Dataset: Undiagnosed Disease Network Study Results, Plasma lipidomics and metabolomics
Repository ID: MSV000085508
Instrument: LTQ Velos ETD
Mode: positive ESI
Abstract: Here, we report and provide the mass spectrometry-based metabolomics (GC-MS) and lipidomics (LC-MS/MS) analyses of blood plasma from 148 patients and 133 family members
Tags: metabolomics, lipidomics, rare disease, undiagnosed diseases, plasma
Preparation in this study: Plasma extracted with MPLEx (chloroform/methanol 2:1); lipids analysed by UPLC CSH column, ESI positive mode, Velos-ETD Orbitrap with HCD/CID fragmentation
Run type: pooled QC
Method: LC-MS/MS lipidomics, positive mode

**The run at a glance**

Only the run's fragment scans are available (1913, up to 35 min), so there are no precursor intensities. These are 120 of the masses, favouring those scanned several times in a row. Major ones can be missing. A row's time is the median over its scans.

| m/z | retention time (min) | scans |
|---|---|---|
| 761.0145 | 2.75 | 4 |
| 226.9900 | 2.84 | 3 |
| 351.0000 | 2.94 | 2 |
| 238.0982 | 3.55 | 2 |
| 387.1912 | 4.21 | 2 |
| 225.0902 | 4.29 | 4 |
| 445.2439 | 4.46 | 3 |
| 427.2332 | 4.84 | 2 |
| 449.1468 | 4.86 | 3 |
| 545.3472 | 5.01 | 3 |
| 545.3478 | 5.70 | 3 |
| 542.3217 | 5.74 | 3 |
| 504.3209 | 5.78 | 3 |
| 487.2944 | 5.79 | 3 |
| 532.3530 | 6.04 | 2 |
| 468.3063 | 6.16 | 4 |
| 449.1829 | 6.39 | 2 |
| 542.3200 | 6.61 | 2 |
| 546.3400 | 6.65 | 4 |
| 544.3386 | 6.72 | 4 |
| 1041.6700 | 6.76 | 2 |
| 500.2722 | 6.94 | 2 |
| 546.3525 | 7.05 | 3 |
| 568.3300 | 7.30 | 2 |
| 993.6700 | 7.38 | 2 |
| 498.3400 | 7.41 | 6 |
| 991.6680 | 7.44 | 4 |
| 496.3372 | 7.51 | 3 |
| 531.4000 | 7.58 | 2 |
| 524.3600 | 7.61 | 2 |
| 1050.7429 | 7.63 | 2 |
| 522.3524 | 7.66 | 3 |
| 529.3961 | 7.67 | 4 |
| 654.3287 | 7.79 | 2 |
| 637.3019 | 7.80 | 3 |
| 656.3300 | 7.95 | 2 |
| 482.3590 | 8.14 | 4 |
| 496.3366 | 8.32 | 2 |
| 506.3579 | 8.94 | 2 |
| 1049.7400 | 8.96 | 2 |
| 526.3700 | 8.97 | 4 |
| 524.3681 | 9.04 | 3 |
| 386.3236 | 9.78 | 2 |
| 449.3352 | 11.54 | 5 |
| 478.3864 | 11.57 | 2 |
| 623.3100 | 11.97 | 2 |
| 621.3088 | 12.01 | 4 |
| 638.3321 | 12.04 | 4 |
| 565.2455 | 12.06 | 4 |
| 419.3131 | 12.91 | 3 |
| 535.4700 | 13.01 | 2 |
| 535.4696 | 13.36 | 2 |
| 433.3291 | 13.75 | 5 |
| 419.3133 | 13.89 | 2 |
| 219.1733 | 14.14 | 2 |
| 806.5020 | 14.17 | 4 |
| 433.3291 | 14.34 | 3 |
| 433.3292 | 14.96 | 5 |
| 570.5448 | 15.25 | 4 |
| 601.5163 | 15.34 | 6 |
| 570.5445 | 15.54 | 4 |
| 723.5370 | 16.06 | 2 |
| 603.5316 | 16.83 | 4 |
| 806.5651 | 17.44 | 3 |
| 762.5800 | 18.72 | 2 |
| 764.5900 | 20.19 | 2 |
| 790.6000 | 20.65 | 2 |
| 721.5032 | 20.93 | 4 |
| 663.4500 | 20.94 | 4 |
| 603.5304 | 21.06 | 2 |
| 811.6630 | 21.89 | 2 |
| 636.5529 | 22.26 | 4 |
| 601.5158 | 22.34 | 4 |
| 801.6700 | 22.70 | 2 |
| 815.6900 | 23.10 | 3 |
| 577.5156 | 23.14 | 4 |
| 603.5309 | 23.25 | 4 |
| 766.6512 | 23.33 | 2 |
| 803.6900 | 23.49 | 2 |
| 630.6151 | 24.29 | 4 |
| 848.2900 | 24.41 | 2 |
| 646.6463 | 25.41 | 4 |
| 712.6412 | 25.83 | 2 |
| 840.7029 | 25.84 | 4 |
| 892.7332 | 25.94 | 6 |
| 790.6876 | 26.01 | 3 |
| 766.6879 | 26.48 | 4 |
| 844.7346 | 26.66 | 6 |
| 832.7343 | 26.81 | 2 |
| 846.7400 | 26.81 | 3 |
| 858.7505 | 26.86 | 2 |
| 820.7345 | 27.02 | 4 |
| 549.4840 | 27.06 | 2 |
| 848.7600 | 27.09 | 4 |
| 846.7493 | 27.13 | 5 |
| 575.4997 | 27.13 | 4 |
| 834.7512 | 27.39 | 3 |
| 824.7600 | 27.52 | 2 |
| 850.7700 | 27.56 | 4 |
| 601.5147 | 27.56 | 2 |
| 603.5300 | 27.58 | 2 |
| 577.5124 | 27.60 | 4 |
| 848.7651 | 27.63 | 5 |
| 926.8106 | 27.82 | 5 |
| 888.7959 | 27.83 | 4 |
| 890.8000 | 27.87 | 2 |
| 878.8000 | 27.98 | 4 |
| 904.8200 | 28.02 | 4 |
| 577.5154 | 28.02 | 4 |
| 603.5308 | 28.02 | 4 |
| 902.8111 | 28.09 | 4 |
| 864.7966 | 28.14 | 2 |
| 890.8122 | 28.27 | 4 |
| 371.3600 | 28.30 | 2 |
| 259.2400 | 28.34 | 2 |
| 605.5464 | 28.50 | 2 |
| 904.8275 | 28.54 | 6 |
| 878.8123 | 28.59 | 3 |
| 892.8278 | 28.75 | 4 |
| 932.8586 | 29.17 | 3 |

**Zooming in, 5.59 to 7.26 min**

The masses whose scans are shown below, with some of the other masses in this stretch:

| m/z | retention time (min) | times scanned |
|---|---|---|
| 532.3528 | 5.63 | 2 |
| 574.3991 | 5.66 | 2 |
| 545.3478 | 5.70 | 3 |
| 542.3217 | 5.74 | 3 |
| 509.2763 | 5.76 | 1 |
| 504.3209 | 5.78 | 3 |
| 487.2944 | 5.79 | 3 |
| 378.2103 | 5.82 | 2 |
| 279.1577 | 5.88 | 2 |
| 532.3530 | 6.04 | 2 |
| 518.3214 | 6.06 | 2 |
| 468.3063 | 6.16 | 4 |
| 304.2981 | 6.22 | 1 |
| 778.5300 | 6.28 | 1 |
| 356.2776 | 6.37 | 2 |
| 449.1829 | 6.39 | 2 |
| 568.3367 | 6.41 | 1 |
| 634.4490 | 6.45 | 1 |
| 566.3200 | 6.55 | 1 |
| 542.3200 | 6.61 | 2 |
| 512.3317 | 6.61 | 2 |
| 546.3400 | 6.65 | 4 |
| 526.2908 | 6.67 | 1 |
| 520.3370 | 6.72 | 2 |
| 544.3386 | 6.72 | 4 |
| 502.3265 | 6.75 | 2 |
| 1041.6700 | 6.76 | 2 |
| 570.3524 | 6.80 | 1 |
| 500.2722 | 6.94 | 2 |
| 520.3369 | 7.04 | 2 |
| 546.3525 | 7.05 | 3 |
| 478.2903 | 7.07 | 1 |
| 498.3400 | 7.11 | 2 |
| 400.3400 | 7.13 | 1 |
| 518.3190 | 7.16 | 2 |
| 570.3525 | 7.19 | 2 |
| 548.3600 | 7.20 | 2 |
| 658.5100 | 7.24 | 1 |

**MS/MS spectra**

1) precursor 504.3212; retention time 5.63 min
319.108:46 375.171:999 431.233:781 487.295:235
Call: Ion formula probably C29H47NO4P+. Confidence 0.59.
Peak assignments:
  m/z 319.108 C17H20O4P+
  m/z 375.171 C21H28O4P+
  m/z 431.233 C25H36O4P+ (loss of C4H11N)
  m/z 487.295 C29H44O4P+ (loss of NH3)
Candidates for C29H43O4P [M+NH4]+, with the chance of each:
  0.47 CC(C)(C)c1cc2c(c(C(C)(C)C)c1)OP(=O)(O)Oc1c(cc(C(C)(C)C)cc1C(C)(C)C)C2
  0.53 not listed

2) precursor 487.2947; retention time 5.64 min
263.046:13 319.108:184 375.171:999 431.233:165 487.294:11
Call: [M+H]+ of C29H43O4P; best candidate, uncertain: CC(C)(C)c1cc2c(c(C(C)(C)C)c1)OP(=O)(O)Oc1c(cc(C(C)(C)C)cc1C(C)(C)C)C2. Confidence 0.54. Likely class: Organic phosphoric acids and derivatives.
Peak assignments:
  m/z 319.108 C17H20O4P+
  m/z 375.171 C21H28O4P+
  m/z 431.233 C25H36O4P+ (loss of C4H8)
  m/z 487.294 C29H44O4P+ (precursor)
Candidates for C29H43O4P [M+H]+, with the chance of each:
  0.54 CC(C)(C)c1cc2c(c(C(C)(C)C)c1)OP(=O)(O)Oc1c(cc(C(C)(C)C)cc1C(C)(C)C)C2
  0.04 CC(C)(C)c1ccc2c(C(C)(C)C)c1Cc1c(C(C)(C)C)ccc(c1C(C)(C)C)OP(=O)(O)O2
  0.04 COP1(=O)Oc2c(cc(C(C)(C)C)cc2C(C)(C)C)-c2cc(C(C)(C)C)cc(C(C)(C)C)c2O1
  0.04 CC(C)(C)c1cc2c(c(C(C)(C)C)c1)Cc1c(cc(C(C)(C)C)cc1C(C)(C)C)OP(=O)(O)O2
  0.34 not listed

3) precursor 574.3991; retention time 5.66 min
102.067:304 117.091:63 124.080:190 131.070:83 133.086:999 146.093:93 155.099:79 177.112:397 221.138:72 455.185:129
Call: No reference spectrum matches. No formula scored well. Fragments with one fitting formula: 133.086 C6H13O3+, 131.070 C6H11O3+, 117.091 C6H13O2+.

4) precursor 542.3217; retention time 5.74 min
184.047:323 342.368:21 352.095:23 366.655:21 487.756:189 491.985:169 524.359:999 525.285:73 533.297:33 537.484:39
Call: Ion formula C28H49NO7P+; adduct and structure open. This scan alone may not settle the call. Some main peaks are unassigned, so the spectrum may be mixed.

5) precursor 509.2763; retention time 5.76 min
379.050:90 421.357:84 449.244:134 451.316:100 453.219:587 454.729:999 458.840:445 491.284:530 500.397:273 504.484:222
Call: Appears at about the same time as scan 2, and together they fit one molecule, C29H43O4P, as [M+H]+ there and [M+Na]+ here. So this ion is probably C29H43NaO4P+.

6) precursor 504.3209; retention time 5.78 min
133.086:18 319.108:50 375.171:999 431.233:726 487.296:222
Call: Appears at about the same time as scan 2, and together they fit one molecule, C29H43O4P, as [M+H]+ there and [M+NH4]+ here. That would make the ion C29H47NO4P+.
Peak assignments:
  m/z 319.108 C17H20O4P+
  m/z 375.171 C21H28O4P+
  m/z 431.233 C25H36O4P+ (loss of C4H11N)
  m/z 487.296 C29H44O4P+ (loss of NH3)
Candidates for C29H43O4P [M+NH4]+, with the chance of each:
  0.47 CC(C)(C)c1cc2c(c(C(C)(C)C)c1)OP(=O)(O)Oc1c(cc(C(C)(C)C)cc1C(C)(C)C)C2
  0.53 not listed

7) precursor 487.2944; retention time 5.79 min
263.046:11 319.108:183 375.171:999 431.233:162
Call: [M+H]+ of C29H43O4P; best candidate, uncertain: CC(C)(C)c1cc2c(c(C(C)(C)C)c1)OP(=O)(O)Oc1c(cc(C(C)(C)C)cc1C(C)(C)C)C2. Confidence 0.54. Likely class: Organic phosphoric acids and derivatives.
Peak assignments:
  m/z 319.108 C17H20O4P+
  m/z 375.171 C21H28O4P+
  m/z 431.233 C25H36O4P+ (loss of C4H8)
Candidates for C29H43O4P [M+H]+, with the chance of each:
  0.54 CC(C)(C)c1cc2c(c(C(C)(C)C)c1)OP(=O)(O)Oc1c(cc(C(C)(C)C)cc1C(C)(C)C)C2
  0.04 CC(C)(C)c1ccc2c(C(C)(C)C)c1Cc1c(C(C)(C)C)ccc(c1C(C)(C)C)OP(=O)(O)O2
  0.04 COP1(=O)Oc2c(cc(C(C)(C)C)cc2C(C)(C)C)-c2cc(C(C)(C)C)cc(C(C)(C)C)c2O1
  0.04 CC(C)(C)c1cc2c(c(C(C)(C)C)c1)Cc1c(cc(C(C)(C)C)cc1C(C)(C)C)OP(=O)(O)O2
  0.34 not listed

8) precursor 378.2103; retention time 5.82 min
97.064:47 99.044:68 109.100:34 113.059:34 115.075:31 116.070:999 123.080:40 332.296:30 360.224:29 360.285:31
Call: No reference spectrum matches. Formula candidates: C17H32NO8+ 0.65. Under C17H32NO8+: fragments: 99.044 C5H7O2+, 97.064 C6H9O+.

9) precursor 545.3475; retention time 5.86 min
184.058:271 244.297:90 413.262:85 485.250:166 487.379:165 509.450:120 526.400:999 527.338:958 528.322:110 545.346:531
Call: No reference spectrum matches. No formula scored well. Losses from the precursor: NH3 to 528.322, H2O to 527.338.

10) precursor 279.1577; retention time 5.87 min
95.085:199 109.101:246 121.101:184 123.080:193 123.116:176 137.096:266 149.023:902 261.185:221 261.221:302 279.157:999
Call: Likely formula C16H22O4 ([M+H]+, ion C16H23O4+). Confidence 0.90.
Peak assignments:
  m/z 95.085 C7H11+
  m/z 109.101 C8H13+
  m/z 121.101 C9H13+
  m/z 123.080 C8H11O+
  m/z 123.116 C9H15+
  m/z 137.096 C9H13O+
  m/z 149.023 C8H5O3+
  m/z 279.157 C16H23O4+ (precursor)

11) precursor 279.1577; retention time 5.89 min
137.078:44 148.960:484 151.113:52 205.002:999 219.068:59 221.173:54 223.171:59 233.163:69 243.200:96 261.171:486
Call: Ion formula C16H23O4+; adduct and structure open. This scan alone may not settle the call. Some main peaks are unassigned, so the spectrum may be mixed.

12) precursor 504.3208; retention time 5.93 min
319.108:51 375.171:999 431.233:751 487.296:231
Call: This mass peaks at the same time as that of scan 2, and the two masses fit one molecule, C29H43O4P, as [M+H]+ there and [M+NH4]+ here. So this ion is probably C29H47NO4P+.
Peak assignments:
  m/z 319.108 C17H20O4P+
  m/z 375.171 C21H28O4P+
  m/z 431.233 C25H36O4P+ (loss of C4H11N)
  m/z 487.296 C29H44O4P+ (loss of NH3)
Candidates for C29H43O4P [M+NH4]+, with the chance of each:
  0.47 CC(C)(C)c1cc2c(c(C(C)(C)C)c1)OP(=O)(O)Oc1c(cc(C(C)(C)C)cc1C(C)(C)C)C2
  0.53 not listed

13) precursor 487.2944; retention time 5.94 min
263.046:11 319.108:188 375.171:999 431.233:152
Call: [M+H]+ of C29H43O4P; best candidate, uncertain: CC(C)(C)c1cc2c(c(C(C)(C)C)c1)OP(=O)(O)Oc1c(cc(C(C)(C)C)cc1C(C)(C)C)C2. Confidence 0.54. Likely class: Organic phosphoric acids and derivatives.
Peak assignments:
  m/z 319.108 C17H20O4P+
  m/z 375.171 C21H28O4P+
  m/z 431.233 C25H36O4P+ (loss of C4H8)
Candidates for C29H43O4P [M+H]+, with the chance of each:
  0.54 CC(C)(C)c1cc2c(c(C(C)(C)C)c1)OP(=O)(O)Oc1c(cc(C(C)(C)C)cc1C(C)(C)C)C2
  0.04 CC(C)(C)c1ccc2c(C(C)(C)C)c1Cc1c(C(C)(C)C)ccc(c1C(C)(C)C)OP(=O)(O)O2
  0.04 COP1(=O)Oc2c(cc(C(C)(C)C)cc2C(C)(C)C)-c2cc(C(C)(C)C)cc(C(C)(C)C)c2O1
  0.04 CC(C)(C)c1cc2c(c(C(C)(C)C)c1)Cc1c(cc(C(C)(C)C)cc1C(C)(C)C)OP(=O)(O)O2
  0.34 not listed

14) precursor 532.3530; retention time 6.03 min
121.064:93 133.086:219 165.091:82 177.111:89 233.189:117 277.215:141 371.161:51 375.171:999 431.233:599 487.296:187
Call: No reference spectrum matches. No formula scored well. Losses from the precursor: C2H7N to 487.296. Fragments with one fitting formula: 165.091 C10H13O2+, 133.086 C6H13O3+, 121.064 C8H9O+.

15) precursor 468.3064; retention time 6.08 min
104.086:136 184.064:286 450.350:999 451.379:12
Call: Ion formula C22H47NO7P+; adduct and structure open. This scan alone may not settle the call. Some main peaks are unassigned, so the spectrum may be mixed.

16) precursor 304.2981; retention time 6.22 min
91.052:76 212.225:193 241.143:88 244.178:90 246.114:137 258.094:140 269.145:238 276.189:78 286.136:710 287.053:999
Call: Ion formula probably C21H38N+. This scan alone may not settle the call. Some main peaks are unassigned, so the spectrum may be mixed.

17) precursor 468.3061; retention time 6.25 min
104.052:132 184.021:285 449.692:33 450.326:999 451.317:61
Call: Ion formula C22H47NO7P+; adduct and structure open. This scan alone may not settle the call. Some main peaks are unassigned, so the spectrum may be mixed.

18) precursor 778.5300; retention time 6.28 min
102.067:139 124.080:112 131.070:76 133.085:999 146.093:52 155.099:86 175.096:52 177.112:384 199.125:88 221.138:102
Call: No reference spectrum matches. No formula scored well. Fragments with one fitting formula: 133.085 C6H13O3+, 131.070 C6H11O3+.

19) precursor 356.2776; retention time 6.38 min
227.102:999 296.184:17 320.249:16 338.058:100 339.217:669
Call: Ion formula C20H38NO4+; adduct and structure open. This scan alone may not settle the call. Some main peaks are unassigned, so the spectrum may be mixed.

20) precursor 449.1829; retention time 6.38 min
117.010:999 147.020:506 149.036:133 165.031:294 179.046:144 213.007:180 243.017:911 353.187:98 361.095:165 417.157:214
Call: Ion formula probably C20H35O7P2+. Confidence 0.58.
Peak assignments:
  m/z 147.020 C5H8O3P+
  m/z 149.036 C5H10O3P+
  m/z 165.031 C5H10O4P+
  m/z 179.046 C6H12O4P+
  m/z 213.007 C5H11O5P2+
  m/z 243.017 C6H13O6P2+
  m/z 353.187 C19H30O4P+ (loss of CH5O3P)
  m/z 361.095 C15H23O6P2+ (loss of C5H12O)
  m/z 417.157 C19H31O6P2+ (loss of CH4O)

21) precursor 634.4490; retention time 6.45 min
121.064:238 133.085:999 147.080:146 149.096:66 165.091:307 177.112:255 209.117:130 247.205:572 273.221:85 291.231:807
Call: [M+NH4]+ of C33H60O10; best candidate, uncertain: Nonoxynol-9, CCCCCCCCCc1ccc(OCCOCCOCCOCCOCCOCCOCCOCCOCCO)cc1. Confidence 0.52. Likely class: Phenol ethers.
Peak assignments:
  m/z 121.064 C8H9O+
  m/z 133.085 C6H13O3+
  m/z 147.080 C10H11O+
  m/z 149.096 C10H13O+
  m/z 165.091 C10H13O2+
  m/z 177.112 C8H17O4+
  m/z 209.117 C12H17O3+
  m/z 247.205 C17H27O+
  m/z 273.221 C19H29O+
  m/z 291.231 C19H31O2+
Candidates for C33H60O10 [M+NH4]+, with the chance of each:
  0.52 Nonoxynol-9, CCCCCCCCCc1ccc(OCCOCCOCCOCCOCCOCCOCCOCCOCCO)cc1
  0.07 CCC(C)CCC(CC)c1ccc(OCCOCCOCCOCCOCCOCCOCCOCCOCCO)cc1
  0.06 CCC(C)CC(C)(CC)c1ccc(OCCOCCOCCOCCOCCOCCOCCOCCOCCO)cc1
  0.05 CCCCCCC(C)(C)c1ccc(OCCOCCOCCOCCOCCOCCOCCOCCOCCO)cc1
  0.30 not listed

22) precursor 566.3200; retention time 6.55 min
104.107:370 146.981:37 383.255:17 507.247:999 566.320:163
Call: Probably LPC 20:4, C28H50NO7P, as [M+Na]+. Confidence 0.89.
Peak assignments:
  m/z 104.107 C5H14NO+
  m/z 507.247 C25H41NaO7P+ (loss of C3H9N)
  m/z 566.320 C28H50NNaO7P+ (precursor)

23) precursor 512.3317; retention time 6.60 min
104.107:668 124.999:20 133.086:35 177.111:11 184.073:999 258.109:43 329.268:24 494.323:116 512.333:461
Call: A weak lead: LPC 16:0;O, C24H50NO8P, [M+H]+. Confidence 0.99.
Peak assignments:
  m/z 104.107 C5H14NO+
  m/z 184.073 C5H15NO4P+
  m/z 258.109 C8H21NO6P+
  m/z 494.323 C24H49NO7P+ (loss of H2O)
  m/z 512.333 C24H51NO8P+ (precursor)

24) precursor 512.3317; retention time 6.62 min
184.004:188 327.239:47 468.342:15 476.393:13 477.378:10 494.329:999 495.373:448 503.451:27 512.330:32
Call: Ion formula probably C24H51NO8P+. This scan alone may not settle the call.

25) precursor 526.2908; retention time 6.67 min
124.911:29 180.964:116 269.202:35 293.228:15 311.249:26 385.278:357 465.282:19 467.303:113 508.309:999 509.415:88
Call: Ion formula probably C27H45NO7P+. This scan alone may not settle the call.

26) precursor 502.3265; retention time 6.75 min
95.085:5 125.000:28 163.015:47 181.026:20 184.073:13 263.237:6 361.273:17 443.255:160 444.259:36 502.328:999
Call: Ion formula probably C26H49NO6P+. Confidence 0.88.
Peak assignments:
  m/z 125.000 C2H6O4P+
  m/z 163.015 C5H8O4P+
  m/z 181.026 C5H10O5P+
  m/z 184.073 C5H15NO4P+
  m/z 361.273 C23H37O3+
  m/z 443.255 C23H40O6P+ (loss of C3H9N)
  m/z 502.328 C26H49NO6P+ (precursor)

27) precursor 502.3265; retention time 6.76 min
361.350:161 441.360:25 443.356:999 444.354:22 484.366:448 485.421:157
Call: Ion formula probably C26H49NO6P+. This scan alone may not settle the call.

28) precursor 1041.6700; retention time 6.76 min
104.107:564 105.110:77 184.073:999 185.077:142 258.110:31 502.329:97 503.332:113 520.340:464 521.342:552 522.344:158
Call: Ion formula probably C52H101N2O14P2+. What was isolated is the M+2 isotope of that ion. Confidence 0.70.

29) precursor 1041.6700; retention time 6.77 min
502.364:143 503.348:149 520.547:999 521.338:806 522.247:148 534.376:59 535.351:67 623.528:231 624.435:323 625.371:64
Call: Ion formula probably C52H101N2O14P2+. What was isolated is the M+2 isotope of that ion.

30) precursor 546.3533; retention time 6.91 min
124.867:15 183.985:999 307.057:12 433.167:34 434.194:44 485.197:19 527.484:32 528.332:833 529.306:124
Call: Ion formula C28H53NO7P+; adduct and structure open. This scan alone may not settle the call. Some main peaks are unassigned, so the spectrum may be mixed.

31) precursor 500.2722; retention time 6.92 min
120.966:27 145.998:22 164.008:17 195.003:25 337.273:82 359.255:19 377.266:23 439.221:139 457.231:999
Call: A weak lead: LPE 18:2, C23H44NO7P, [M+Na]+. Confidence 0.53.
Peak assignments:
  m/z 337.273 C21H37O3+
  m/z 439.221 C21H37NaO6P+ (loss of C2H7NO)
  m/z 457.231 C21H39NaO7P+ (loss of C2H5N)

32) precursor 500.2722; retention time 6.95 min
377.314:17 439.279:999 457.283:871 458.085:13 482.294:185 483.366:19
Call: Ion formula C23H44NNaO7P+; adduct and structure open. This scan alone may not settle the call.

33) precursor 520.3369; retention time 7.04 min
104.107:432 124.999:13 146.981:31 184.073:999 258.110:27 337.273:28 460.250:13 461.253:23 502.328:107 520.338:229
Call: Likely formula C26H50NO7P ([M+H]+, ion C26H51NO7P+). Confidence 0.97. Likely class: Glycerophospholipids.
Peak assignments:
  m/z 104.107 C5H14NO+
  m/z 184.073 C5H15NO4P+
  m/z 502.328 C26H49NO6P+ (loss of H2O)
  m/z 520.338 C26H51NO7P+ (precursor)

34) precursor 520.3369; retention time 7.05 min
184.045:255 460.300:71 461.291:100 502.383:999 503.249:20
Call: Ion formula probably C26H51NO7P+. Some main peaks are unassigned, so the spectrum may be mixed.

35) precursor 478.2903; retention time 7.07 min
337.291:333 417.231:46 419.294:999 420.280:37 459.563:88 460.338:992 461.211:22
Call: Ion formula C23H45NO7P+; adduct and structure open. This scan alone may not settle the call.

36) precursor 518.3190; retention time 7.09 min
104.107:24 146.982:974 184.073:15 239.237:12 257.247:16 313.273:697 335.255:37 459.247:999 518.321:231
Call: A weak lead: LPC 16:0, C24H50NO7P, [M+Na]+. Confidence 0.64.
Peak assignments:
  m/z 146.982 C2H5NaO4P+
  m/z 313.273 C19H37O3+
  m/z 459.247 C21H41NaO7P+ (loss of C3H9N)
  m/z 518.321 C24H50NNaO7P+ (precursor)

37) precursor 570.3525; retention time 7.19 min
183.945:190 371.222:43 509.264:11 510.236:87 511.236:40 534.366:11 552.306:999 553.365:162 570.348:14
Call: Ion formula C30H53NO7P+; adduct and structure open. This scan alone may not settle the call. Some main peaks are unassigned, so the spectrum may be mixed.

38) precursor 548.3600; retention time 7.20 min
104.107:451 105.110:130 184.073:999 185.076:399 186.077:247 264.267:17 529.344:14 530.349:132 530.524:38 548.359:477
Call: A weak lead: LPC 20:3, C28H52NO7P, [M+H]+. What was isolated is the M+2 isotope of that ion. Confidence 0.56.

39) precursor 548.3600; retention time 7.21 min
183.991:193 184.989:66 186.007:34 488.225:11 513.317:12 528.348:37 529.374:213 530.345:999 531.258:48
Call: Ion formula probably C28H53NO7P+. What was isolated is the M+2 isotope of that ion.

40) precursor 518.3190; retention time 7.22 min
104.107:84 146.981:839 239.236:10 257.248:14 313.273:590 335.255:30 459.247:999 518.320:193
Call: A weak lead: LPC 16:0, C24H50NO7P, [M+Na]+. Confidence 0.64.
Peak assignments:
  m/z 104.107 C5H14NO+
  m/z 146.981 C2H5NaO4P+
  m/z 313.273 C19H37O3+
  m/z 459.247 C21H41NaO7P+ (loss of C3H9N)
  m/z 518.320 C24H50NNaO7P+ (precursor)

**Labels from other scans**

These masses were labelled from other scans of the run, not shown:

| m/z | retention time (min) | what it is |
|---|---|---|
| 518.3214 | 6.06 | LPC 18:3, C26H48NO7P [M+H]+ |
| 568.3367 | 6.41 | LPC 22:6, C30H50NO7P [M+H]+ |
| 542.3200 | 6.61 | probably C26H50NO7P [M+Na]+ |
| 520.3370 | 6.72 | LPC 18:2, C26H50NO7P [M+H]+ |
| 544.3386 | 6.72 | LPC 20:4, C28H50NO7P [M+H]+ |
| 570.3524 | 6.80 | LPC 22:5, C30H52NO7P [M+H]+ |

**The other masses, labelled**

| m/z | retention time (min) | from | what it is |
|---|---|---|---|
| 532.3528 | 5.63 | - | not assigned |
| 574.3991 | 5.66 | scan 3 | not assigned |
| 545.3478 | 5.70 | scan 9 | not assigned |
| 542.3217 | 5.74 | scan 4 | probably C28H49NO7P+ (the spectrum may be mixed) |
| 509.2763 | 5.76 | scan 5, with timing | probably [M+Na]+ of the molecule that gives 487.2944 (C29H43O4P), usually a lab contaminant |
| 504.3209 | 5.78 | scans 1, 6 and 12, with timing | probably [M+NH4]+ of the molecule that gives 487.2944 (C29H43O4P), usually a lab contaminant |
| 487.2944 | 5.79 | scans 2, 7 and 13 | tentatively CC(C)(C)c1cc2c(c(C(C)(C)C)c1)OP(=O)(O)Oc1c(cc(C(C)(C)C)cc1C(C)(C)C)C2, C29H43O4P [M+H]+, usually a lab contaminant |
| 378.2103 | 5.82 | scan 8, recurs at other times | not assigned (perhaps background, or a peak's tail) |
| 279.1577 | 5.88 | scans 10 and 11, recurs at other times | probably C16H22O4 [M+H]+ (perhaps background, or a peak's tail) |
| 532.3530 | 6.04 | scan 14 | not assigned |
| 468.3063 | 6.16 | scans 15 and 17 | probably C22H47NO7P+ (the spectrum may be mixed) |
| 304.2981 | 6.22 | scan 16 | tentatively C21H38N+ (the spectrum may be mixed) |
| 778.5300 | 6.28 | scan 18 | not assigned |
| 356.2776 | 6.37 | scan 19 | probably C20H38NO4+ (the spectrum may be mixed) |
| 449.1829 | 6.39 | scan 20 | tentatively C20H35O7P2+ |
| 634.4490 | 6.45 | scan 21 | tentatively Nonoxynol-9, C33H60O10 [M+NH4]+, usually a lab contaminant |
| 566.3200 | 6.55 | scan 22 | likely LPC 20:4, C28H50NO7P [M+Na]+ |
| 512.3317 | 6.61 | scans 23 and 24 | tentatively LPC 16:0;O, C24H50NO8P [M+H]+ |
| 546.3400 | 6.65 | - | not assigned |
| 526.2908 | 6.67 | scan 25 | tentatively C27H45NO7P+ |
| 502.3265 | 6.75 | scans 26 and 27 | tentatively C26H49NO6P+ |
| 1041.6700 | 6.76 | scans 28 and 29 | perhaps an isotope peak of C52H101N2O14P2+ |
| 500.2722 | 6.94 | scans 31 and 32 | tentatively LPE 18:2, C23H44NO7P [M+Na]+ |
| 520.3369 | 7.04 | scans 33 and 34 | probably C26H50NO7P [M+H]+ |
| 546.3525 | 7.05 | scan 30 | probably C28H53NO7P+ (the spectrum may be mixed) |
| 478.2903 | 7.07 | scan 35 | probably C23H45NO7P+ |
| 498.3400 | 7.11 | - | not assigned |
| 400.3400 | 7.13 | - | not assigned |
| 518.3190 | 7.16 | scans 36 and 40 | tentatively LPC 16:0, C24H50NO7P [M+Na]+ |
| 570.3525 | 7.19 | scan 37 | probably C30H53NO7P+ (the spectrum may be mixed) |
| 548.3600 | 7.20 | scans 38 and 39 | perhaps an isotope peak of C28H53NO7P+ |
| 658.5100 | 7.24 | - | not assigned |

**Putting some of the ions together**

- At 5.79 min, 3 masses probably come from one molecule, tentatively CC(C)(C)c1cc2c(c(C(C)(C)C)c1)OP(=O)(O)Oc1c(cc(C(C)(C)C)cc1C(C)(C)C)C2 (C29H43O4P), usually a lab contaminant: 487.2944 [M+H]+, 509.2763 [M+Na]+ and 504.3209 [M+NH4]+.